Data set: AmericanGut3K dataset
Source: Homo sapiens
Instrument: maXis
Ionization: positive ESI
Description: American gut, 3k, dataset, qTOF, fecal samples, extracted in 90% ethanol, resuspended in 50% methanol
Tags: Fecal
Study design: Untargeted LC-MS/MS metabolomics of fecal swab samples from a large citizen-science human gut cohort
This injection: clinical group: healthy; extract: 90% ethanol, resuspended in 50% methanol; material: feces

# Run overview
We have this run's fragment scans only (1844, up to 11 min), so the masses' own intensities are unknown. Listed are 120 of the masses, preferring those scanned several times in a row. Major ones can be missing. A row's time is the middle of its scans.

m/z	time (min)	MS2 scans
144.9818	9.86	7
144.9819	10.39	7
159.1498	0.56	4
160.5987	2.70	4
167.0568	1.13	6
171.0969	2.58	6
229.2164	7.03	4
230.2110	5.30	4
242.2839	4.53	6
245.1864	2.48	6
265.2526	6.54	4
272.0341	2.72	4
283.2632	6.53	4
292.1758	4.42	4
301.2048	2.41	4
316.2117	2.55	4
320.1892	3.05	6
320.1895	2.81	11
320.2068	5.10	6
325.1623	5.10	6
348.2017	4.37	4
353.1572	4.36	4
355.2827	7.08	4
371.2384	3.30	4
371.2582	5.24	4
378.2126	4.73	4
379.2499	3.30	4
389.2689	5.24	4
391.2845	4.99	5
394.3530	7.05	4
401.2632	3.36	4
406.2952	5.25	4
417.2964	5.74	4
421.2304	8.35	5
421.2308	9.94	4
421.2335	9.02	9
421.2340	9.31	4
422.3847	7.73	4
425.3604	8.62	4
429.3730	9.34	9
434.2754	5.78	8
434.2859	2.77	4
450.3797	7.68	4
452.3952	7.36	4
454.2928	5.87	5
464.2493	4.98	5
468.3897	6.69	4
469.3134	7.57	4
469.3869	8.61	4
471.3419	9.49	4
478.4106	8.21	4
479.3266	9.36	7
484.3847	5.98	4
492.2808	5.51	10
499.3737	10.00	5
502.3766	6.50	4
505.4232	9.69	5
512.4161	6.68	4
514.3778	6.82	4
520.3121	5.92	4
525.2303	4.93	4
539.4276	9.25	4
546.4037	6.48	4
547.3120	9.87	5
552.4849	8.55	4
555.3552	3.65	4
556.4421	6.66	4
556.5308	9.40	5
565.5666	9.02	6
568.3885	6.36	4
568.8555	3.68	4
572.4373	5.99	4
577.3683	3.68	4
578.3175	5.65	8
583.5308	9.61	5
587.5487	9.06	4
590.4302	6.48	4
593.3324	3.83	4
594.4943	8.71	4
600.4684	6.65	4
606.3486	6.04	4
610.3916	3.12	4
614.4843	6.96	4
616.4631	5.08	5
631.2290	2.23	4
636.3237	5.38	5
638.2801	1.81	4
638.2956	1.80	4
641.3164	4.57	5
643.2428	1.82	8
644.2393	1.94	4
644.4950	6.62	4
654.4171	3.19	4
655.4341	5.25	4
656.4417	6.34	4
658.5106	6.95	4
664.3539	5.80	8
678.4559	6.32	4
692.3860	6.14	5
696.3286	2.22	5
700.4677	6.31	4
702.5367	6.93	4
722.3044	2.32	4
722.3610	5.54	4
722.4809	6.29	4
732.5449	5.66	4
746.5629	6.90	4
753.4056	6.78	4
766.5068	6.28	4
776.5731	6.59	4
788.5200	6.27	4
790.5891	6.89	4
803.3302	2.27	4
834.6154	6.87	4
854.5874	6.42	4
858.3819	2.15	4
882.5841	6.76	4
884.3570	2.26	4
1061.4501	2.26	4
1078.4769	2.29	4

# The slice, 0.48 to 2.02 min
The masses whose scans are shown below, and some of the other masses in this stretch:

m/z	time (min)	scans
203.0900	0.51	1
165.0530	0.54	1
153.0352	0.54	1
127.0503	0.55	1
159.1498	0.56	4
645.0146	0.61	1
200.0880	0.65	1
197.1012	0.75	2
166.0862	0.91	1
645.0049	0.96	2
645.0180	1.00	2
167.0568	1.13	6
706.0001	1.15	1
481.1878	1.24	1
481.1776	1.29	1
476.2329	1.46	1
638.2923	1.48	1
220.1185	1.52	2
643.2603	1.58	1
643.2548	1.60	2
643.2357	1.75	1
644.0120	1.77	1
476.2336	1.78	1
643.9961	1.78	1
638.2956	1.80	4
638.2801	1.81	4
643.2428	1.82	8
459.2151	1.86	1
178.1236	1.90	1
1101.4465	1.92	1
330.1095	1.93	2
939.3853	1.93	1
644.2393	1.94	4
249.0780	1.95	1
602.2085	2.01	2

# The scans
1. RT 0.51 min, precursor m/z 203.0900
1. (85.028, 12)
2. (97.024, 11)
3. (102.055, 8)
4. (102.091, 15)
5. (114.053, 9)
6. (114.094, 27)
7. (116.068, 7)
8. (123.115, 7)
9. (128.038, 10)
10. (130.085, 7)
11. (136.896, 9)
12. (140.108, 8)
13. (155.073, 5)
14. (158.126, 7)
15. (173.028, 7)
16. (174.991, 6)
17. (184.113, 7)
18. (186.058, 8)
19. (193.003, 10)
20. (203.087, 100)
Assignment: Low-mass fragments fit 85.028 C4H5O2+. No formula scored well. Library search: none.

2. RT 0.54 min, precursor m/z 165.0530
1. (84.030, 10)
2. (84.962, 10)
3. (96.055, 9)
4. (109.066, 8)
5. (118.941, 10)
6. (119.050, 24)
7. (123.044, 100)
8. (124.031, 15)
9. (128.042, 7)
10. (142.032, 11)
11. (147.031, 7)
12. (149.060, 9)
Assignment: Low-mass fragments fit 123.044 C7H7O2+, 96.055 C4H6N3+. No formula scored well. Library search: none.

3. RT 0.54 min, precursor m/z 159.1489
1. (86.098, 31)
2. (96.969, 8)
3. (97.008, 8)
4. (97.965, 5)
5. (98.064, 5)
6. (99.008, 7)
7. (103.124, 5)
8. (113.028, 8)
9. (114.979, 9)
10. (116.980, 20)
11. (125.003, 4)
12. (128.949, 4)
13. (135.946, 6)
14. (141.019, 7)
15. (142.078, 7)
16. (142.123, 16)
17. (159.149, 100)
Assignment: Likely formula C8H18N2O ([M+H]+, ion C8H19N2O+).

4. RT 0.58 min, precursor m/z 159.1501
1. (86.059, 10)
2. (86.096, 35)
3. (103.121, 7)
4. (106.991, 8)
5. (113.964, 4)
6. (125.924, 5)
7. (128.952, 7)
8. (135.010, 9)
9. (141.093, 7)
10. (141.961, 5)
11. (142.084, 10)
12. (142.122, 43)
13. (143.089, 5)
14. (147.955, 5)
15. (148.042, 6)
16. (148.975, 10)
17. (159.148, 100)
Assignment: Likely formula C8H18N2O ([M+H]+, ion C8H19N2O+).
Candidates for C8H18N2O [M+H]+, with the chance of each:
  C3:0 Cadaverine, CCC(=O)NCCCCCN (0.18)
  something else (0.82)
Assigned peaks:
  m/z 86.059 C4H8NO+ (loss of C4H11N)
  m/z 86.096 C5H12N+ (loss of C3H7NO)
  m/z 142.122 C8H16NO+ (loss of NH3)
  m/z 159.148 C8H19N2O+ precursor

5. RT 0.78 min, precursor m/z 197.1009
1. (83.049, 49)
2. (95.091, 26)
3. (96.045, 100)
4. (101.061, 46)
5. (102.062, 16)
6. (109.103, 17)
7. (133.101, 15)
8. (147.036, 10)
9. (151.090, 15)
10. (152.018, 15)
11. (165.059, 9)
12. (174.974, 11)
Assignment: Low-mass fragments fit 83.049 C5H7O+. No formula scored well. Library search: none.

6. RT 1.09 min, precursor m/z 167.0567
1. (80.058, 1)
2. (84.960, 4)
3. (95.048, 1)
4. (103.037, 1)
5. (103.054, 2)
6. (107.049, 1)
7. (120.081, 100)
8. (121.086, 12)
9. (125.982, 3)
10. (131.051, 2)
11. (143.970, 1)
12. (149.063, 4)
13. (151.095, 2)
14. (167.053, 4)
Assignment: Best ion formula, uncertain: C6H7N4O2+. This spectrum alone may not be enough to confirm it. Some main peaks are unassigned, so the spectrum may be mixed.

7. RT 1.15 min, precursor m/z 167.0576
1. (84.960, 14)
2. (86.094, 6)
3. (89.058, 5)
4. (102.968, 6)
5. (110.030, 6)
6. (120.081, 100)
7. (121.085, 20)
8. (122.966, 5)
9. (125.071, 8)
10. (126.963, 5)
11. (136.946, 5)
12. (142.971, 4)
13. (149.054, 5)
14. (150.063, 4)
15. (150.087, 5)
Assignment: Best ion formula, uncertain: C6H7N4O2+. Some main peaks are unassigned, so the spectrum may be mixed.

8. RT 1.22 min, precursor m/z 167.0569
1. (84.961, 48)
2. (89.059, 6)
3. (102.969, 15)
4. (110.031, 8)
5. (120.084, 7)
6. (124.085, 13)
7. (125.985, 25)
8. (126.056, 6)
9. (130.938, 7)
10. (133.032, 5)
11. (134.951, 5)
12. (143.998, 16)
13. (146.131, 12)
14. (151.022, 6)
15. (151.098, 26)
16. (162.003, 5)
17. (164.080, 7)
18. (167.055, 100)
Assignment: Best ion formula, uncertain: C6H7N4O2+. This spectrum alone may not be enough to confirm it. Some main peaks are unassigned, so the spectrum may be mixed.

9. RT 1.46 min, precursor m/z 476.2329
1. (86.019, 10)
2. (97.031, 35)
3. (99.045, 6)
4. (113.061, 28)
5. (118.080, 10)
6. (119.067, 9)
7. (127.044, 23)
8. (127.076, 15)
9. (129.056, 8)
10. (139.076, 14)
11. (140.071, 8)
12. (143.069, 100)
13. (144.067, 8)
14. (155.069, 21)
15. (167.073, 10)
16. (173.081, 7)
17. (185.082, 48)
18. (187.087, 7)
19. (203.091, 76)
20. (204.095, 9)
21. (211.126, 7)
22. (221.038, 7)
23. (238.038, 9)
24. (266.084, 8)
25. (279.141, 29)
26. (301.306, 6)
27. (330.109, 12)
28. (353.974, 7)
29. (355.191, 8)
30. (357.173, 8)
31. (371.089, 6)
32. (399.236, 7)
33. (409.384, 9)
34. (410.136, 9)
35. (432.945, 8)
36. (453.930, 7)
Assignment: Low-mass fragments fit 140.071 C7H10NO2+, 127.076 C7H11O2+, 99.045 C5H7O2+. No formula scored well. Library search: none.

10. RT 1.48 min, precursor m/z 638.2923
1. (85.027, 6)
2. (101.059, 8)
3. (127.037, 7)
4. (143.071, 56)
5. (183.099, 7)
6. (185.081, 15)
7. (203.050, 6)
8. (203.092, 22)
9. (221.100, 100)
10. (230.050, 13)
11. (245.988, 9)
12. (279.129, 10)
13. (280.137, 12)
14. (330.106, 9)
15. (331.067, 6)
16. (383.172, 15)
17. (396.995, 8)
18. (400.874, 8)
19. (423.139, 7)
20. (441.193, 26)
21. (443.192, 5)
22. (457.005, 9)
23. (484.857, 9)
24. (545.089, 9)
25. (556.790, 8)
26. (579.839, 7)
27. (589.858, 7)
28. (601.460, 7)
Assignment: Low-mass fragments fit 143.071 C7H11O3+, 85.027 C4H5O2+. No formula scored well. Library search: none.

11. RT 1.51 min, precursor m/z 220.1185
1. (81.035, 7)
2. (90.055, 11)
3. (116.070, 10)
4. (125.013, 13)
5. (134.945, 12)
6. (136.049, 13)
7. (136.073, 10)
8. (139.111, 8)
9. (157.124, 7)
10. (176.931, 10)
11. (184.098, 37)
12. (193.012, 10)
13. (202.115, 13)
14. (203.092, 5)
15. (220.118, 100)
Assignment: Likely formula C9H17NO5 ([M+H]+, ion C9H18NO5+).

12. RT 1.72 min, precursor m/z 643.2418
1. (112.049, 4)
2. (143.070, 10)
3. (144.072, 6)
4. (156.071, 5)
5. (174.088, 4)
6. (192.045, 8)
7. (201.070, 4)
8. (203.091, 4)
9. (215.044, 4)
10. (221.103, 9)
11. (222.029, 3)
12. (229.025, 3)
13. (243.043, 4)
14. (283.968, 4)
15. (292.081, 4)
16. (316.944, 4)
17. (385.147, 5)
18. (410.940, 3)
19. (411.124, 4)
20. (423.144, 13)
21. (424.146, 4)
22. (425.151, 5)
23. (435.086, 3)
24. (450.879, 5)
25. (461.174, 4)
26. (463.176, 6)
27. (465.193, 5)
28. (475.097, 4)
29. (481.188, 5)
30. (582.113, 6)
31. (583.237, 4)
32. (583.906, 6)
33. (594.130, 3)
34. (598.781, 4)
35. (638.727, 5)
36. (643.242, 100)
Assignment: Mass differences fit C6H10O5 to 481.188, C6H12O6 to 463.176. No formula scored well. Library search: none.

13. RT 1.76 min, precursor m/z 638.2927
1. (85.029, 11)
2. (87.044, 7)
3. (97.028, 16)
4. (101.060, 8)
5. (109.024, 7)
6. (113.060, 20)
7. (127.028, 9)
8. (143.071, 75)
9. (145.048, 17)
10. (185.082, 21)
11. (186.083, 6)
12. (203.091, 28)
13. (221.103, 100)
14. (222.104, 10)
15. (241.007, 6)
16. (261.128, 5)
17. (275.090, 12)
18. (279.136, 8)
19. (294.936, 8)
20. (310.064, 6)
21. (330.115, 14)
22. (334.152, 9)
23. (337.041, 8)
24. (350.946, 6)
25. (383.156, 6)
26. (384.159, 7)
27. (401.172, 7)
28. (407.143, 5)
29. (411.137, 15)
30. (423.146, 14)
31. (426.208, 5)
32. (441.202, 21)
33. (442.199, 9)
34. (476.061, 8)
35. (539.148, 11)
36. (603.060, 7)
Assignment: Low-mass fragments fit 101.060 C5H9O2+, 87.044 C4H7O2+, 85.029 C4H5O2+. No formula scored well. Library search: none.

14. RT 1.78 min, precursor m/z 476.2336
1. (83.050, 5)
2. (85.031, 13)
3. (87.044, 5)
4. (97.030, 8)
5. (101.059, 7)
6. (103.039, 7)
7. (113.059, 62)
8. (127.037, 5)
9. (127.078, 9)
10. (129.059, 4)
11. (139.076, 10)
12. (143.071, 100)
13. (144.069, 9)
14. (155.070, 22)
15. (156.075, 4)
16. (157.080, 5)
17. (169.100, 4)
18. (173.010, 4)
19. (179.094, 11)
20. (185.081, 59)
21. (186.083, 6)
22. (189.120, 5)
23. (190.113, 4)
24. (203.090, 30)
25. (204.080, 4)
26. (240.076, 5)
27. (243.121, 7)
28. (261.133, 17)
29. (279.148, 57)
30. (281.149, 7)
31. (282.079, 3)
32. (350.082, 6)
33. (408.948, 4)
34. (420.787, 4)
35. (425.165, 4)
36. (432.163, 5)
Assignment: Likely formula C18H34O13 ([M+NH4]+, ion C18H38NO13+).
Assigned peaks:
  m/z 83.050 C5H7O+
  m/z 87.044 C4H7O2+
  m/z 101.059 C5H9O2+
  m/z 103.039 C4H7O3+
  m/z 113.059 C6H9O2+
  m/z 139.076 C8H11O2+
  m/z 143.071 C7H11O3+
  m/z 155.070 C8H11O3+
  m/z 169.100 C13H13+
  m/z 179.094 C10H13NO2+•
  m/z 185.081 C9H13O4+
  m/z 203.090 C9H15O5+
  m/z 243.121 C12H19O5+
  m/z 261.133 C12H21O6+

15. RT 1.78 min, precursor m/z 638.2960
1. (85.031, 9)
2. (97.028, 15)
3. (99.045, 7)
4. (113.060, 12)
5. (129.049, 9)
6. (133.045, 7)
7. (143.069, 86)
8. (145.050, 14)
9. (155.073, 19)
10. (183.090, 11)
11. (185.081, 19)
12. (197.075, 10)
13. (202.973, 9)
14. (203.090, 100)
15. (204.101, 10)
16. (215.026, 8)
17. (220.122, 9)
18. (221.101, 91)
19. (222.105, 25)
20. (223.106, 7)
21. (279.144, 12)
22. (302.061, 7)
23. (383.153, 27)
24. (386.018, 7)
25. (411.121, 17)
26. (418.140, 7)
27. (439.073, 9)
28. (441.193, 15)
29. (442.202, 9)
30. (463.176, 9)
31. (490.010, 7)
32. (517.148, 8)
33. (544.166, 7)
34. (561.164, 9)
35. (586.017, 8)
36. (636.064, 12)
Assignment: Low-mass fragments fit 113.060 C6H9O2+, 99.045 C5H7O2+. No formula scored well. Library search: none.

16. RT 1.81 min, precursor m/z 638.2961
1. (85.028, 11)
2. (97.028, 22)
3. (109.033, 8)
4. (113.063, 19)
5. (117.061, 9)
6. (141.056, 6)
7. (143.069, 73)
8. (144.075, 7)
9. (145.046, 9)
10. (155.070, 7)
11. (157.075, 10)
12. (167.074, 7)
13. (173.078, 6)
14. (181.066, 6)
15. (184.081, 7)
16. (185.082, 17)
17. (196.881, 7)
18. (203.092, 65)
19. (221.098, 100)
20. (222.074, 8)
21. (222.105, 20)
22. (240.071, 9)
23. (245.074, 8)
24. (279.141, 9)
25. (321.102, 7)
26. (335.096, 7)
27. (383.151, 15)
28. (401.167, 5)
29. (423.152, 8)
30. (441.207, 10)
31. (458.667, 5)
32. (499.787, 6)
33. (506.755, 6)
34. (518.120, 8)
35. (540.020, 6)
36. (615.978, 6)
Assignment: Low-mass fragments fit 155.070 C8H11O3+, 85.028 C4H5O2+. No formula scored well. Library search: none.

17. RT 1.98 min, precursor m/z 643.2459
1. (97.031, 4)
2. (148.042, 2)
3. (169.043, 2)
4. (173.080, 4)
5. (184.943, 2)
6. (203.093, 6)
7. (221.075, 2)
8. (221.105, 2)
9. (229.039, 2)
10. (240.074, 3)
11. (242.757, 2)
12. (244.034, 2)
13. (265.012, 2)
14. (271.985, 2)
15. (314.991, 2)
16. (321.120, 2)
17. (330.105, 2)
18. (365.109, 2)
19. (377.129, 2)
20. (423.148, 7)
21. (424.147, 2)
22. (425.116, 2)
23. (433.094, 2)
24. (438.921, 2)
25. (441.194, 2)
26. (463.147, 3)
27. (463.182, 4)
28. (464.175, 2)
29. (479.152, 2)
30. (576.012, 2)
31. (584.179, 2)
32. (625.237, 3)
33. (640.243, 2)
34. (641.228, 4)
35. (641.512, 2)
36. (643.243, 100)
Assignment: Mass differences fit C6H12O6 to 463.182. Candidate ion formulas, none certain: C36H39N2O7S+ 0.20. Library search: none.

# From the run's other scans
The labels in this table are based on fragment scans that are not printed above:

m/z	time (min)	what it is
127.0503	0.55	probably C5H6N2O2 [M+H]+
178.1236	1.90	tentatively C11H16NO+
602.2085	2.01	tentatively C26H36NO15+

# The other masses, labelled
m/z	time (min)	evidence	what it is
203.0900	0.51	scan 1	unlabelled
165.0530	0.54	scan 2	unlabelled
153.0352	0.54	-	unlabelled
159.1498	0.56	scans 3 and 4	probably C8H18N2O [M+H]+
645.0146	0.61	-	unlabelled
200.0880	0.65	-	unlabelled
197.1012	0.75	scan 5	unlabelled
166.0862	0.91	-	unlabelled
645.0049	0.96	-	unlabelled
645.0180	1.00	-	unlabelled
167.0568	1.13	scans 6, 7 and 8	tentatively C6H7N4O2+ (the spectrum may be mixed)
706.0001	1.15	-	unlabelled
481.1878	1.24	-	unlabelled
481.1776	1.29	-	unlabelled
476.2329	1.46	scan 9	unlabelled
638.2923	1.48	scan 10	unlabelled
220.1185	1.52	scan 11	probably C9H17NO5 [M+H]+
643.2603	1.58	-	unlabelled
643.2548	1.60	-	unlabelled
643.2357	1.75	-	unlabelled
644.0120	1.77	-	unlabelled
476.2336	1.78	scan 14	probably C18H34O13 [M+NH4]+
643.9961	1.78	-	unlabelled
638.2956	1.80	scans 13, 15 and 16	unlabelled
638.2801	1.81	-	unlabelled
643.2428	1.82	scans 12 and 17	unlabelled
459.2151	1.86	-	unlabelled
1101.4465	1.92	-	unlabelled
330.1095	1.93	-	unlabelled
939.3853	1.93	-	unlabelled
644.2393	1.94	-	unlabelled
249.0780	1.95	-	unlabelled